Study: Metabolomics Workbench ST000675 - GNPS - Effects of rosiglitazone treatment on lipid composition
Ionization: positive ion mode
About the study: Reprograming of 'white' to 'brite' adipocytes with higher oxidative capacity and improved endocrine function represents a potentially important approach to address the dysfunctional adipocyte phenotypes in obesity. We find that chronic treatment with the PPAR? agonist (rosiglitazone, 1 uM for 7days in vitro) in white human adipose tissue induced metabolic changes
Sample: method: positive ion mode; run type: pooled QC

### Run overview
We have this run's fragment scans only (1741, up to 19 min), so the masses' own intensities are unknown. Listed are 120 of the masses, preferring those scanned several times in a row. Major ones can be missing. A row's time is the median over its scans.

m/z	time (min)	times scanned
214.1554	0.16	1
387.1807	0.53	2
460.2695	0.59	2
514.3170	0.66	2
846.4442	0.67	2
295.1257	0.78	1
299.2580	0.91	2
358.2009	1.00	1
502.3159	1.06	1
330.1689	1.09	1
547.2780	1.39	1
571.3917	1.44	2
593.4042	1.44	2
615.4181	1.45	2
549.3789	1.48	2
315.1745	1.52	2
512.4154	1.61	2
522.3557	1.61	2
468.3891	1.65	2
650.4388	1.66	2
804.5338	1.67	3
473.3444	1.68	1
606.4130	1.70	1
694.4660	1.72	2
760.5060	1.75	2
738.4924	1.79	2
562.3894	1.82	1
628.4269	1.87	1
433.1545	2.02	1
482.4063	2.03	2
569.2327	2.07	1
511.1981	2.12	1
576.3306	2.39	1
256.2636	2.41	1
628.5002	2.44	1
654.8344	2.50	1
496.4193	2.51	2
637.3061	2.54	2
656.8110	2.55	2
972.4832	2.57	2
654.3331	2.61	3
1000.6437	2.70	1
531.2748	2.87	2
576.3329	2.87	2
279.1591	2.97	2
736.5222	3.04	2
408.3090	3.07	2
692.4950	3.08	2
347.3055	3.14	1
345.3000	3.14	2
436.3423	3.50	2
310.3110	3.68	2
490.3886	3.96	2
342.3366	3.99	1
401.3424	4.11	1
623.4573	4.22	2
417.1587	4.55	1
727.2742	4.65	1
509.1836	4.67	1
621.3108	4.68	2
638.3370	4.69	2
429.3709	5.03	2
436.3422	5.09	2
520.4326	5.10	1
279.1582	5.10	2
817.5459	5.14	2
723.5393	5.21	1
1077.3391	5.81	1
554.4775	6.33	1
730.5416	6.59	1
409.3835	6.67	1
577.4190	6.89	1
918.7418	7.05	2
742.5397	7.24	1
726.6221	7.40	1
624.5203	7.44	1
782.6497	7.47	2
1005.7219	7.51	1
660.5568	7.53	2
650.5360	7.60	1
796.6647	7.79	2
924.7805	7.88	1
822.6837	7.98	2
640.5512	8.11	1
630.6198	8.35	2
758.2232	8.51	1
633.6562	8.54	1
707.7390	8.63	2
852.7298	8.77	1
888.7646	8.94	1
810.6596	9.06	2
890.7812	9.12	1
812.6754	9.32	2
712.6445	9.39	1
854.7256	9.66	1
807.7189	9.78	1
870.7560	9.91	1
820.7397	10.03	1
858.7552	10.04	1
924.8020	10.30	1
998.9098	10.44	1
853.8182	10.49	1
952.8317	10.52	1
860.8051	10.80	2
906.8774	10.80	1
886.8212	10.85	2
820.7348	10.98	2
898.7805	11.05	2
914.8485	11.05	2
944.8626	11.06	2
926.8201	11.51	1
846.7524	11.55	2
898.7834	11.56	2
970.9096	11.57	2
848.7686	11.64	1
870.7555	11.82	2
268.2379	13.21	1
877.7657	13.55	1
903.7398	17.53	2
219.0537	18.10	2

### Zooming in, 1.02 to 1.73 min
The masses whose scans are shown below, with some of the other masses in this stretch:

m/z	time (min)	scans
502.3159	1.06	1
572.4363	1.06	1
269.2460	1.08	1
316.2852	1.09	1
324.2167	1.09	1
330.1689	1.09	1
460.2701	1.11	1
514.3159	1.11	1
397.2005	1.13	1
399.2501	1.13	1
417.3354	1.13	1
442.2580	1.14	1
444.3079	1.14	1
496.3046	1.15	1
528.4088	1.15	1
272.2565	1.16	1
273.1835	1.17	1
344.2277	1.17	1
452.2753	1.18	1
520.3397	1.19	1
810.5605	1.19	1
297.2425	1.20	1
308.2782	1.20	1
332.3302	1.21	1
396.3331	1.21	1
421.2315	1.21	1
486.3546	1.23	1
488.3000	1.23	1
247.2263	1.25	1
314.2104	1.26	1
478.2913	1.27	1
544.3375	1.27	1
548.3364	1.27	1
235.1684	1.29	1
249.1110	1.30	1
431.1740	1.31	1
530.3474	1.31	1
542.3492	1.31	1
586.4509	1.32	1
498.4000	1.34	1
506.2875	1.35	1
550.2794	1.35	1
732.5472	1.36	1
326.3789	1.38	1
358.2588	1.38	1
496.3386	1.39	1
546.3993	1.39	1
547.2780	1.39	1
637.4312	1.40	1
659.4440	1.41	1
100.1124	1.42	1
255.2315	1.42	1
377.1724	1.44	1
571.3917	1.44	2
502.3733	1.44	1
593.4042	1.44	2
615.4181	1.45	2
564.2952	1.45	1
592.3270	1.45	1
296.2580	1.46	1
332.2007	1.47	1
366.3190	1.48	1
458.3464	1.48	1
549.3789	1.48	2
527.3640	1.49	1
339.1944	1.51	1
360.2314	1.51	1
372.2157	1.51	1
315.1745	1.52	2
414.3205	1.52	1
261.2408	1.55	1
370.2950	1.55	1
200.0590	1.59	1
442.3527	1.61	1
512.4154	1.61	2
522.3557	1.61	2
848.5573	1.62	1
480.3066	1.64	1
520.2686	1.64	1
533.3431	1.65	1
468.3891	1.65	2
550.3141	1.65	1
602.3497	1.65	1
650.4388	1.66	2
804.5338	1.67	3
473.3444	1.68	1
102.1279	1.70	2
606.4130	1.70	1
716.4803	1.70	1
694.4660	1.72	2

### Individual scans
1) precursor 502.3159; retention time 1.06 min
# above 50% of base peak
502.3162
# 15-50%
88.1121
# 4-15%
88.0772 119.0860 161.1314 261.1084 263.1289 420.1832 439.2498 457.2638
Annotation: By mass alone: 119.0860 C9H11+, 88.1121 C5H14N+.

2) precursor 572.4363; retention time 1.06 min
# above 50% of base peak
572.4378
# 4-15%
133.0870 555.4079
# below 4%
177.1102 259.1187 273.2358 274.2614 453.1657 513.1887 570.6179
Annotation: Best ion formula, uncertain: C28H62NO10+. This scan alone may not settle the call.
Ranked candidates for C28H58O10 [M+NH4]+: CCCCCCCCCCOCCOCCOCCOCCOCCOCCOCCOCCOCCO (25%) | none of these (75%)
Assigned peaks: m/z 133.0870 C6H13O3+ | m/z 259.1187 C12H19O6+ | m/z 555.4079 C28H59O10+ loss of NH3 | m/z 572.4378 precursor

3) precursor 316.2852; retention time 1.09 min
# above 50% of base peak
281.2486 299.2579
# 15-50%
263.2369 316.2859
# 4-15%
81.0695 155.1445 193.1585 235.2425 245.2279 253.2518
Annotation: Ion formula C18H38NO3+; adduct and structure open. Likely class: Fatty Acyls.
Assigned peaks: m/z 81.0695 C6H9+ | m/z 155.1445 C10H19O+ | m/z 235.2425 C17H31+ | m/z 245.2279 C18H29+ | m/z 253.2518 C17H33O+ loss of CH5NO2 | m/z 263.2369 C18H31O+ loss of 2 H2O + NH3 | m/z 281.2486 C18H33O2+ loss of H2O + NH3 | m/z 299.2579 C18H35O3+ loss of NH3 | m/z 316.2859 precursor

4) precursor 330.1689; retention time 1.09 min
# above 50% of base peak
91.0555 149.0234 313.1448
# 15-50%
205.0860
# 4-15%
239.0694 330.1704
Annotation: [M+NH4]+ of C19H20O4: Benzyl butyl phthalate, CCCCOC(=O)c1ccccc1C(=O)OCc1ccccc1, or an isomer much like it. Likely class: Benzene and substituted derivatives.
Assigned peaks: m/z 91.0555 C7H7+ | m/z 149.0234 C8H5O3+ | m/z 205.0860 C12H13O3+ | m/z 313.1448 C19H21O4+ loss of NH3 | m/z 330.1704 precursor

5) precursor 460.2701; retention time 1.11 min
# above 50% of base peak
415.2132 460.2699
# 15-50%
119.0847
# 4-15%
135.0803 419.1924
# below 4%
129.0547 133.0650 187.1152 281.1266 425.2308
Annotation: Best ion formula, uncertain: C26H38NO6+.
Assigned peaks: m/z 119.0847 C9H11+ | m/z 129.0547 C6H9O3+ | m/z 133.0650 C9H9O+ | m/z 135.0803 C9H11O+ | m/z 415.2132 C24H31O6+ loss of C2H7N | m/z 425.2308 C26H33O5+ loss of H2O + NH3 | m/z 460.2699 precursor

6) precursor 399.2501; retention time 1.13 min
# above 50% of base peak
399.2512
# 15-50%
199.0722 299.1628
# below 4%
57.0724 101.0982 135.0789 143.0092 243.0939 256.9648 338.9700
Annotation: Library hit: Tri(butoxyethyl)phosphate; C18H39O7P; [M+H]+; CCCCOCCOP(=O)(OCCOCCCC)OCCOCCCC. Alternative with the same formula: CCCCOC(C)OP(=O)(OC(C)OCCCC)OC(C)OCCCC.
Assigned peaks: m/z 199.0722 C6H16O5P+ | m/z 299.1628 C12H28O6P+ | m/z 399.2512 precursor

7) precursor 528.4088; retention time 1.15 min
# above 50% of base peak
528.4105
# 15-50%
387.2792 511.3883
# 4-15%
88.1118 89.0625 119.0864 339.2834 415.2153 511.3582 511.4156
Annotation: By mass alone: 119.0864 C9H11+, 88.1118 C5H14N+.

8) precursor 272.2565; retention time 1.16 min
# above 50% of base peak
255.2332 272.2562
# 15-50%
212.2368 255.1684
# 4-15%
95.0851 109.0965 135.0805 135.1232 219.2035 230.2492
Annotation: Ranked ion formulas (unconfirmed): C16H34NO2+, score 0.64. If right, neutral C16H33NO2, [M+H]+. Under C16H34NO2+: assigned product ions: 255.2332 C16H31O2+, 230.2492 C14H32NO+, 212.2368 C14H30N+, 95.0851 C7H11+. Neutral losses: C2H4O2 to 212.2368.

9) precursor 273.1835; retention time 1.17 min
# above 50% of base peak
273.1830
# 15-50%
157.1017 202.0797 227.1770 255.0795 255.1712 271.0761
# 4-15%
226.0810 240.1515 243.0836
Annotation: Ion formula C18H25O2+; adduct and structure open. This scan alone may not settle the call.

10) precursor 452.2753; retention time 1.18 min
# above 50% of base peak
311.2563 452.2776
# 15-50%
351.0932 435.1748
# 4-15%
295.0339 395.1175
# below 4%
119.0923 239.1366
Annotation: Level 3: LPE 16:1 | C21H42NO7P | [M+H]+.

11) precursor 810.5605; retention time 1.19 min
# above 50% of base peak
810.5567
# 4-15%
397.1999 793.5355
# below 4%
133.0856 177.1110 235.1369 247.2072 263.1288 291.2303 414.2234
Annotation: Neutral losses: NH3 to 793.5355.

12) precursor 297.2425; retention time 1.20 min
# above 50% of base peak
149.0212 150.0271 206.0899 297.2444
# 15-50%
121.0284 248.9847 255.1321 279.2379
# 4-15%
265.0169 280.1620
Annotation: Best ion formula, uncertain: C18H33O3+. Another ion of the same compound would help confirm this.

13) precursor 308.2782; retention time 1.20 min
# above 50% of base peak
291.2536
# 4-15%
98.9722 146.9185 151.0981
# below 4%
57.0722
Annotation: Best ion formula, uncertain: C16H38NO4+.
Ranked candidates for C16H34O4 [M+NH4]+: 2-[2-(2-decoxyethoxy)ethoxy]ethanol, CCCCCCCCCCOCCOCCOCCO (22%) | Luperox 101, CC(C)(C)OOC(C)(C)CCC(C)(C)OOC(C)(C)C (3%) | none of these (75%)
Assigned peaks: m/z 291.2536 C16H35O4+ loss of NH3

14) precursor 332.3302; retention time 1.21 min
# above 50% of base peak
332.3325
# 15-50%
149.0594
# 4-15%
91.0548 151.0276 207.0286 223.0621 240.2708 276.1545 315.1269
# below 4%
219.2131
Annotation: Ion formula C23H42N+; adduct and structure open.

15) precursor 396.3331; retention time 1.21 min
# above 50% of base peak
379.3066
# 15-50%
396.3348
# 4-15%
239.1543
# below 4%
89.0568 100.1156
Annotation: Ion C20H46NO6+, likely [M+NH4]+ of C20H42O6; structure open. This scan alone may not settle the call.
Ranked candidates for C20H42O6 [M+NH4]+: 2-[2-[2-[2-(2-decoxyethoxy)ethoxy]ethoxy]ethoxy]ethanol, CCCCCCCCCCOCCOCCOCCOCCOCCO (32%) | CCCCCCC(C)CCOCCOCCOCCOCCOCCO (5%) | CCC(C)CCCCCCOCCOCCOCCOCCOCCO (5%) | CC(C)CCCC(C)CCOCCOCCOCCOCCOCCO (4%) | none of these (54%)
Assigned peaks: m/z 379.3066 C20H43O6+ loss of NH3 | m/z 396.3348 precursor

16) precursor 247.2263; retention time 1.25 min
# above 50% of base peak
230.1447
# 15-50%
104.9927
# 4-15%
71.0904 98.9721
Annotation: Best ion formula, uncertain: C14H31O3+.

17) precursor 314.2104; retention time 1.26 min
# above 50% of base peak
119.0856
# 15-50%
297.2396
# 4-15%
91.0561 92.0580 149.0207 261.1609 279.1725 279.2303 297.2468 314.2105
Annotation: Neutral losses: H2O + NH3 to 279.1725. By mass alone: 119.0856 C9H11+.

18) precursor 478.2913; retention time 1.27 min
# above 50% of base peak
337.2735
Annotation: Best ion formula, uncertain: C23H45NO7P+. Likely class: Glycerophospholipids.
Assigned peaks: m/z 337.2735 C21H37O3+

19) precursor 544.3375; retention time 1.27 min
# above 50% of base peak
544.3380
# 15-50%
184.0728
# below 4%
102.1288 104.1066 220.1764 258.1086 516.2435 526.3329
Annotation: [M+H]+ of LPC 20:4, C28H50NO7P (rule-based lipid annotation).
Assigned peaks: m/z 102.1288 C6H16N+ | m/z 104.1066 C5H14NO+ | m/z 184.0728 C5H15NO4P+ | m/z 544.3380 precursor

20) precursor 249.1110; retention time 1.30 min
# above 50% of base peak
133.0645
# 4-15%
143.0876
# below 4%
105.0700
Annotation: Best ion formula, uncertain: C14H17O4+. This scan alone may not settle the call.
Assigned peaks: m/z 133.0645 C9H9O+

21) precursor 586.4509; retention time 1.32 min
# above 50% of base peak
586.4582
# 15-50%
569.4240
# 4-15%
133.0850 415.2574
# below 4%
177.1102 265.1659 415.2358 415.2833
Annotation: Best ion formula, uncertain: C29H64NO10+.
Ranked candidates for C29H60O10 [M+NH4]+: CCCCCCCCCCCOCCOCCOCCOCCOCCOCCOCCOCCOCCO (50%) | none of these (50%)
Assigned peaks: m/z 133.0850 C6H13O3+ | m/z 265.1659 C12H25O6+ | m/z 415.2574 C18H39O10+ | m/z 569.4240 C29H61O10+ loss of NH3 | m/z 586.4582 precursor

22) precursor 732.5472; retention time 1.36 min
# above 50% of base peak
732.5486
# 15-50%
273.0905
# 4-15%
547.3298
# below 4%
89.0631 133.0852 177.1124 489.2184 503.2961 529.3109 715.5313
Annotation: Best ion formula, uncertain: C36H78NO13+. This spectrum alone may not be enough to confirm it.

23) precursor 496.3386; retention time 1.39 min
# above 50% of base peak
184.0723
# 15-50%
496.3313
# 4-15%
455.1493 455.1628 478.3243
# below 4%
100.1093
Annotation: Ion formula C24H51NO7P+; adduct and structure open. Likely class: Glycerophospholipids.

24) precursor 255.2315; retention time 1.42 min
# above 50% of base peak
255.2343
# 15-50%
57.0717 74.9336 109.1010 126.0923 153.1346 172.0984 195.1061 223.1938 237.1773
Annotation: Ion formula C16H31O2+; adduct and structure open. This scan alone may not settle the call.

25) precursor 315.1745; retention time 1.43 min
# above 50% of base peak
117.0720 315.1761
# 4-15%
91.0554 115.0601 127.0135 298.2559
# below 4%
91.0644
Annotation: Best ion formula, uncertain: C23H23O+. This scan alone may not settle the call. Some main peaks are unassigned, so the spectrum may be mixed.

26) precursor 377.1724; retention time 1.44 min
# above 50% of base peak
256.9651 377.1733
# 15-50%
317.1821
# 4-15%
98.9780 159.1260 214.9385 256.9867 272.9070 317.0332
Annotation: Ion formula C22H26NaO4+; adduct and structure open. Another ion of the same compound would help confirm this. Some main peaks are unassigned, so the spectrum may be mixed.

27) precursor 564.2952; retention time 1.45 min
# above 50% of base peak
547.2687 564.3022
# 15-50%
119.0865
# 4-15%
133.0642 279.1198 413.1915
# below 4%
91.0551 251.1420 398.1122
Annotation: Neutral losses: NH3 to 547.2687. By mass alone: 119.0865 C9H11+.

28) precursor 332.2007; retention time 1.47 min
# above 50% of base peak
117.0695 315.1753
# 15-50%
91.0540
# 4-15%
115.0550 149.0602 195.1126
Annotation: Best ion formula, uncertain: C23H26NO+.
Assigned peaks: m/z 91.0540 C7H7+ | m/z 115.0550 C9H7+ | m/z 117.0695 C9H9+ | m/z 315.1753 C23H23O+ loss of NH3

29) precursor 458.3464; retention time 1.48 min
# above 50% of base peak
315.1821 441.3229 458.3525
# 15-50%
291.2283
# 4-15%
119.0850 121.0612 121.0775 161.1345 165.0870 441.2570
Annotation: Ion C25H48NO6+, likely [M+NH4]+ of C25H44O6; structure open. Likely class: Benzene and substituted derivatives.
Ranked candidates for C25H44O6 [M+NH4]+: CCCCCCC(C)(C)c1ccc(OCCOCCOCCOCCOCCO)cc1 (50%) | CCCCCCCCCc1ccc(OCCOCCOCCOCCOCCO)cc1 (6%) | CCC(C)CCC(CC)c1ccc(OCCOCCOCCOCCOCCO)cc1 (4%) | CCCCCC(C)(CC)c1ccc(OCCOCCOCCOCCOCCO)cc1 (4%) | none of these (36%)
Assigned peaks: m/z 119.0850 C9H11+ | m/z 315.1821 C16H27O6+ | m/z 441.3229 C25H45O6+ loss of NH3 | m/z 458.3525 precursor

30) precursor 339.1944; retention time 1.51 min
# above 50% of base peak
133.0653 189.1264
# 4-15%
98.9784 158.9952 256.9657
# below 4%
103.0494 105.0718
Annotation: Ion formula C22H27O3+; adduct and structure open.
Assigned peaks: m/z 133.0653 C9H9O+ | m/z 189.1264 C13H17O+

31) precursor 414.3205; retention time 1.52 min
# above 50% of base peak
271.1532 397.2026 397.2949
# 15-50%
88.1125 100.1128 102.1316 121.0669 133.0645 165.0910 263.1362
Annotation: Ion formula C23H44NO5+; adduct and structure open. This scan alone may not settle the call.
Assigned peaks: m/z 133.0645 C9H9O+ | m/z 165.0910 C10H13O2+ | m/z 271.1532 C14H23O5+ | m/z 397.2949 C23H41O5+ loss of NH3

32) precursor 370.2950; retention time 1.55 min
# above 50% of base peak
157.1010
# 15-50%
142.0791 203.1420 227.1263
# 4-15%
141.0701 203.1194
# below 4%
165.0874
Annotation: Best ion formula, uncertain: C21H40NO4+.
Ranked candidates for C21H36O4 [M+NH4]+: 2-[2-[2-(4-nonylphenoxy)ethoxy]ethoxy]ethanol, CCCCCCCCCc1ccc(OCCOCCOCCO)cc1 (21%) | CCCCCCC(C)(C)c1ccc(OCCOCCOCCO)cc1 (4%) | none of these (75%)
Assigned peaks: m/z 141.0701 C11H9+ | m/z 142.0791 C11H10+• | m/z 157.1010 C12H13+ | m/z 203.1420 C14H19O+

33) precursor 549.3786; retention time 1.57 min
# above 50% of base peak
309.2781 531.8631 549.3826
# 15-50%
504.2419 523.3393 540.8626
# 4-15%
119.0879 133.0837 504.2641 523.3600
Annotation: Best ion formula, uncertain: C32H53O7+.

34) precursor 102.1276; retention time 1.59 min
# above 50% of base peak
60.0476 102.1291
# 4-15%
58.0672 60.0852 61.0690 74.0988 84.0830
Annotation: Best ion formula, uncertain: C6H16N+.

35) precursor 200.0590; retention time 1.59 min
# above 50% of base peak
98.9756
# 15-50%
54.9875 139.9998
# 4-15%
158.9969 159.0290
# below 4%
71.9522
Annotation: Likely calcium adduct ion: CaC7H14NO3+.

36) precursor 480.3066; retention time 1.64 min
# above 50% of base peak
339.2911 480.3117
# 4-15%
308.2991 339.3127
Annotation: Ion formula C23H47NO7P+; adduct and structure open. Likely class: Glycerophospholipids.
Assigned peaks: m/z 339.2911 C21H39O3+ | m/z 480.3117 precursor

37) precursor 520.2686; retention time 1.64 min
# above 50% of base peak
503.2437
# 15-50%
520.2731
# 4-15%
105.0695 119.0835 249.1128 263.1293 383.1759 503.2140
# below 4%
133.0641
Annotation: Best ion formula, uncertain: C31H38NO6+.
Assigned peaks: m/z 105.0695 C8H9+ | m/z 249.1128 C14H17O4+ | m/z 263.1293 C15H19O4+ | m/z 503.2437 C31H35O6+ loss of NH3 | m/z 520.2731 precursor

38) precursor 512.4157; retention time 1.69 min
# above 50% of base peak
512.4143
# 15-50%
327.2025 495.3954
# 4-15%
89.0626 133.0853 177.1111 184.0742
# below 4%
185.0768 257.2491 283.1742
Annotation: Best ion formula, uncertain: C26H58NO8+. This scan alone may not settle the call.
Ranked candidates for C26H54O8 [M+NH4]+: Dodecylheptaglycol, CCCCCCCCCCCCOCCOCCOCCOCCOCCOCCOCCO (11%) | CCCCCCCCCCC(C)OCCOCCOCCOCCOCCOCCOCCO (in silico) (3%) | none of these (86%)
Assigned peaks: m/z 133.0853 C6H13O3+ | m/z 257.2491 C16H33O2+ | m/z 283.1742 C12H27O7+ | m/z 327.2025 C14H31O8+ | m/z 512.4143 precursor

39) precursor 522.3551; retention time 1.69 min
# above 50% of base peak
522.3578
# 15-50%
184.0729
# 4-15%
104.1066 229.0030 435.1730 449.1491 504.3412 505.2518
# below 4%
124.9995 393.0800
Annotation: lysophosphatidylcholine; LPC 18:1; C26H52NO7P; [M+H]+.
Assigned peaks: m/z 104.1066 C5H14NO+ | m/z 124.9995 C2H6O4P+ | m/z 184.0729 C5H15NO4P+ | m/z 522.3578 precursor

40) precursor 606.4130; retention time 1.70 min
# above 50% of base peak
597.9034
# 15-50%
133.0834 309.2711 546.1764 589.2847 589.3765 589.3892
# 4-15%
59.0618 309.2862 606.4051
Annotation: Neutral losses: NH3 to 589.3892.

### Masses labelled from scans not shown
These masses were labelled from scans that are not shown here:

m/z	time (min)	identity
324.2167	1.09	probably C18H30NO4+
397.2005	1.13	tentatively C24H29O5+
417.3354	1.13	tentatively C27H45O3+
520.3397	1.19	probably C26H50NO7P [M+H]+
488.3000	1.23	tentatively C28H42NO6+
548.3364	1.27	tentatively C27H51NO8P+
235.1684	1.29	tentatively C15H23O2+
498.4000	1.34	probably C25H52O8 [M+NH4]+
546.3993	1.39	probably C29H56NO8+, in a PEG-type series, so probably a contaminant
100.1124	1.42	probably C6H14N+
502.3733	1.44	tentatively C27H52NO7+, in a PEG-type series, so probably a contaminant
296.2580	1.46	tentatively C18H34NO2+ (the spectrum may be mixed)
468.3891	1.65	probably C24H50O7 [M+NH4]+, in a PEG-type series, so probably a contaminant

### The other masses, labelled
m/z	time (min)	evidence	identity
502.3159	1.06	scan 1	unlabelled
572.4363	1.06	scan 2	tentatively C28H62NO10+
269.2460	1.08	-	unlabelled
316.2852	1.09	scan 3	C18H38NO3+
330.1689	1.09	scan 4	Benzyl butyl phthalate or an isomer, C19H20O4 [M+NH4]+, usually a lab contaminant
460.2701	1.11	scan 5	tentatively C26H38NO6+
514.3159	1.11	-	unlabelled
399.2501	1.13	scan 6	putatively Tri(butoxyethyl)phosphate or an isomer, C18H39O7P [M+H]+, usually a lab contaminant
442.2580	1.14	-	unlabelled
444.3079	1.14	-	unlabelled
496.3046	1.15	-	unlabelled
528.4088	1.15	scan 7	unlabelled
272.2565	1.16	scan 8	unlabelled
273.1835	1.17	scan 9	probably C18H25O2+
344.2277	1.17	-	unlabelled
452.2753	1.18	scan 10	LPE 16:1, C21H42NO7P [M+H]+
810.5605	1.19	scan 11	unlabelled
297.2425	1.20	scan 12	tentatively C18H33O3+
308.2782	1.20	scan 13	tentatively C16H38NO4+
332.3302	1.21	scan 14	probably C23H42N+
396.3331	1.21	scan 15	probably C20H42O6 [M+NH4]+
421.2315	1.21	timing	probably [M+Na]+ of the molecule that gives 399.2501 (putatively Tri(butoxyethyl)phosphate or an isomer), usually a lab contaminant
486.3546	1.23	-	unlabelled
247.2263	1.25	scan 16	tentatively C14H31O3+
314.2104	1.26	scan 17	unlabelled
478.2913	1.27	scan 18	tentatively C23H45NO7P+
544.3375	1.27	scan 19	LPC 20:4, C28H50NO7P [M+H]+
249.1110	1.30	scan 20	tentatively C14H17O4+
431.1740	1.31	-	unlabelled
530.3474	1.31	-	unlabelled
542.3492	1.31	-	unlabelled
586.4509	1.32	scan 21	tentatively C29H64NO10+
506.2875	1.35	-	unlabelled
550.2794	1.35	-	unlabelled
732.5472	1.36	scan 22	tentatively C36H78NO13+
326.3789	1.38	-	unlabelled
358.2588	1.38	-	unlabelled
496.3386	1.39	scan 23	C24H51NO7P+
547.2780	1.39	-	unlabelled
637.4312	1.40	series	probably a PEG-type polymer or detergent, in a series with steps of C2H4O
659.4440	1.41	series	probably a PEG-type polymer or detergent, in a series with steps of C2H4O
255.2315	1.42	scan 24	probably C16H31O2+
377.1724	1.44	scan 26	probably C22H26NaO4+ (the spectrum may be mixed)
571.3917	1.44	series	probably a PEG-type polymer or detergent, in a series with steps of C2H4O
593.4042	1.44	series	probably a PEG-type polymer or detergent, in a series with steps of C2H4O
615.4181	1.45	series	probably a PEG-type polymer or detergent, in a series with steps of C2H4O
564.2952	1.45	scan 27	unlabelled
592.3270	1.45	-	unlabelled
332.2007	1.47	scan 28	tentatively C23H26NO+
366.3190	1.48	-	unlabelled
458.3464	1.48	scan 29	probably C25H44O6 [M+NH4]+, in a PEG-type series, so probably a contaminant
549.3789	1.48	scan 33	tentatively C32H53O7+, in a PEG-type series, so probably a contaminant
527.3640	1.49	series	probably a PEG-type polymer or detergent, in a series with steps of C2H4O
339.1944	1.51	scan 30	C22H27O3+
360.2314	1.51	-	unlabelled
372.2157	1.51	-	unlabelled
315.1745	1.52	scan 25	tentatively C23H23O+ (the spectrum may be mixed)
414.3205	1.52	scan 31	probably C23H44NO5+, in a PEG-type series, so probably a contaminant
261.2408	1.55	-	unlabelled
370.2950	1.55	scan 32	tentatively C21H40NO4+, in a PEG-type series, so probably a contaminant
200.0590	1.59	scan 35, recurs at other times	probably a calcium adduct ion (perhaps background, or a peak's tail)
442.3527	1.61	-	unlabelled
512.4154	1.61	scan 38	tentatively C26H58NO8+, in a PEG-type series, so probably a contaminant
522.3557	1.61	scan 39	LPC 18:1, C26H52NO7P [M+H]+
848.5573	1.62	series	probably a PEG-type polymer or detergent, in a series with steps of C2H4O
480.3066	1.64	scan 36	C23H47NO7P+
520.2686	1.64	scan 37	tentatively C31H38NO6+
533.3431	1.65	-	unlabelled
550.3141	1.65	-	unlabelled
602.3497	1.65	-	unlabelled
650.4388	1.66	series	probably a PEG-type polymer or detergent, in a series with steps of C2H4O
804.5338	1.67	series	probably a PEG-type polymer or detergent, in a series with steps of C2H4O
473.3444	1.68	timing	probably [M+Na]+ of the molecule that gives 468.3891 (C24H50O7), in a PEG-type series, so probably a contaminant
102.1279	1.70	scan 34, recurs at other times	tentatively C6H16N+ (perhaps background, or a peak's tail)
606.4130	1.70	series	probably a PEG-type polymer or detergent, in a series with steps of C2H4O
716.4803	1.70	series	probably a PEG-type polymer or detergent, in a series with steps of C2H4O
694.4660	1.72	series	probably a PEG-type polymer or detergent, in a series with steps of C2H4O

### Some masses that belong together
- At 1.13 min, 2 masses probably come from one molecule, putatively Tri(butoxyethyl)phosphate or an isomer (C18H39O7P), usually a lab contaminant: 399.2501 [M+H]+ and 421.2315 [M+Na]+.
- At 1.65 min, 2 masses probably come from one molecule, C24H50O7, in a PEG-type series, so probably a contaminant: 468.3891 [M+NH4]+ and 473.3444 [M+Na]+.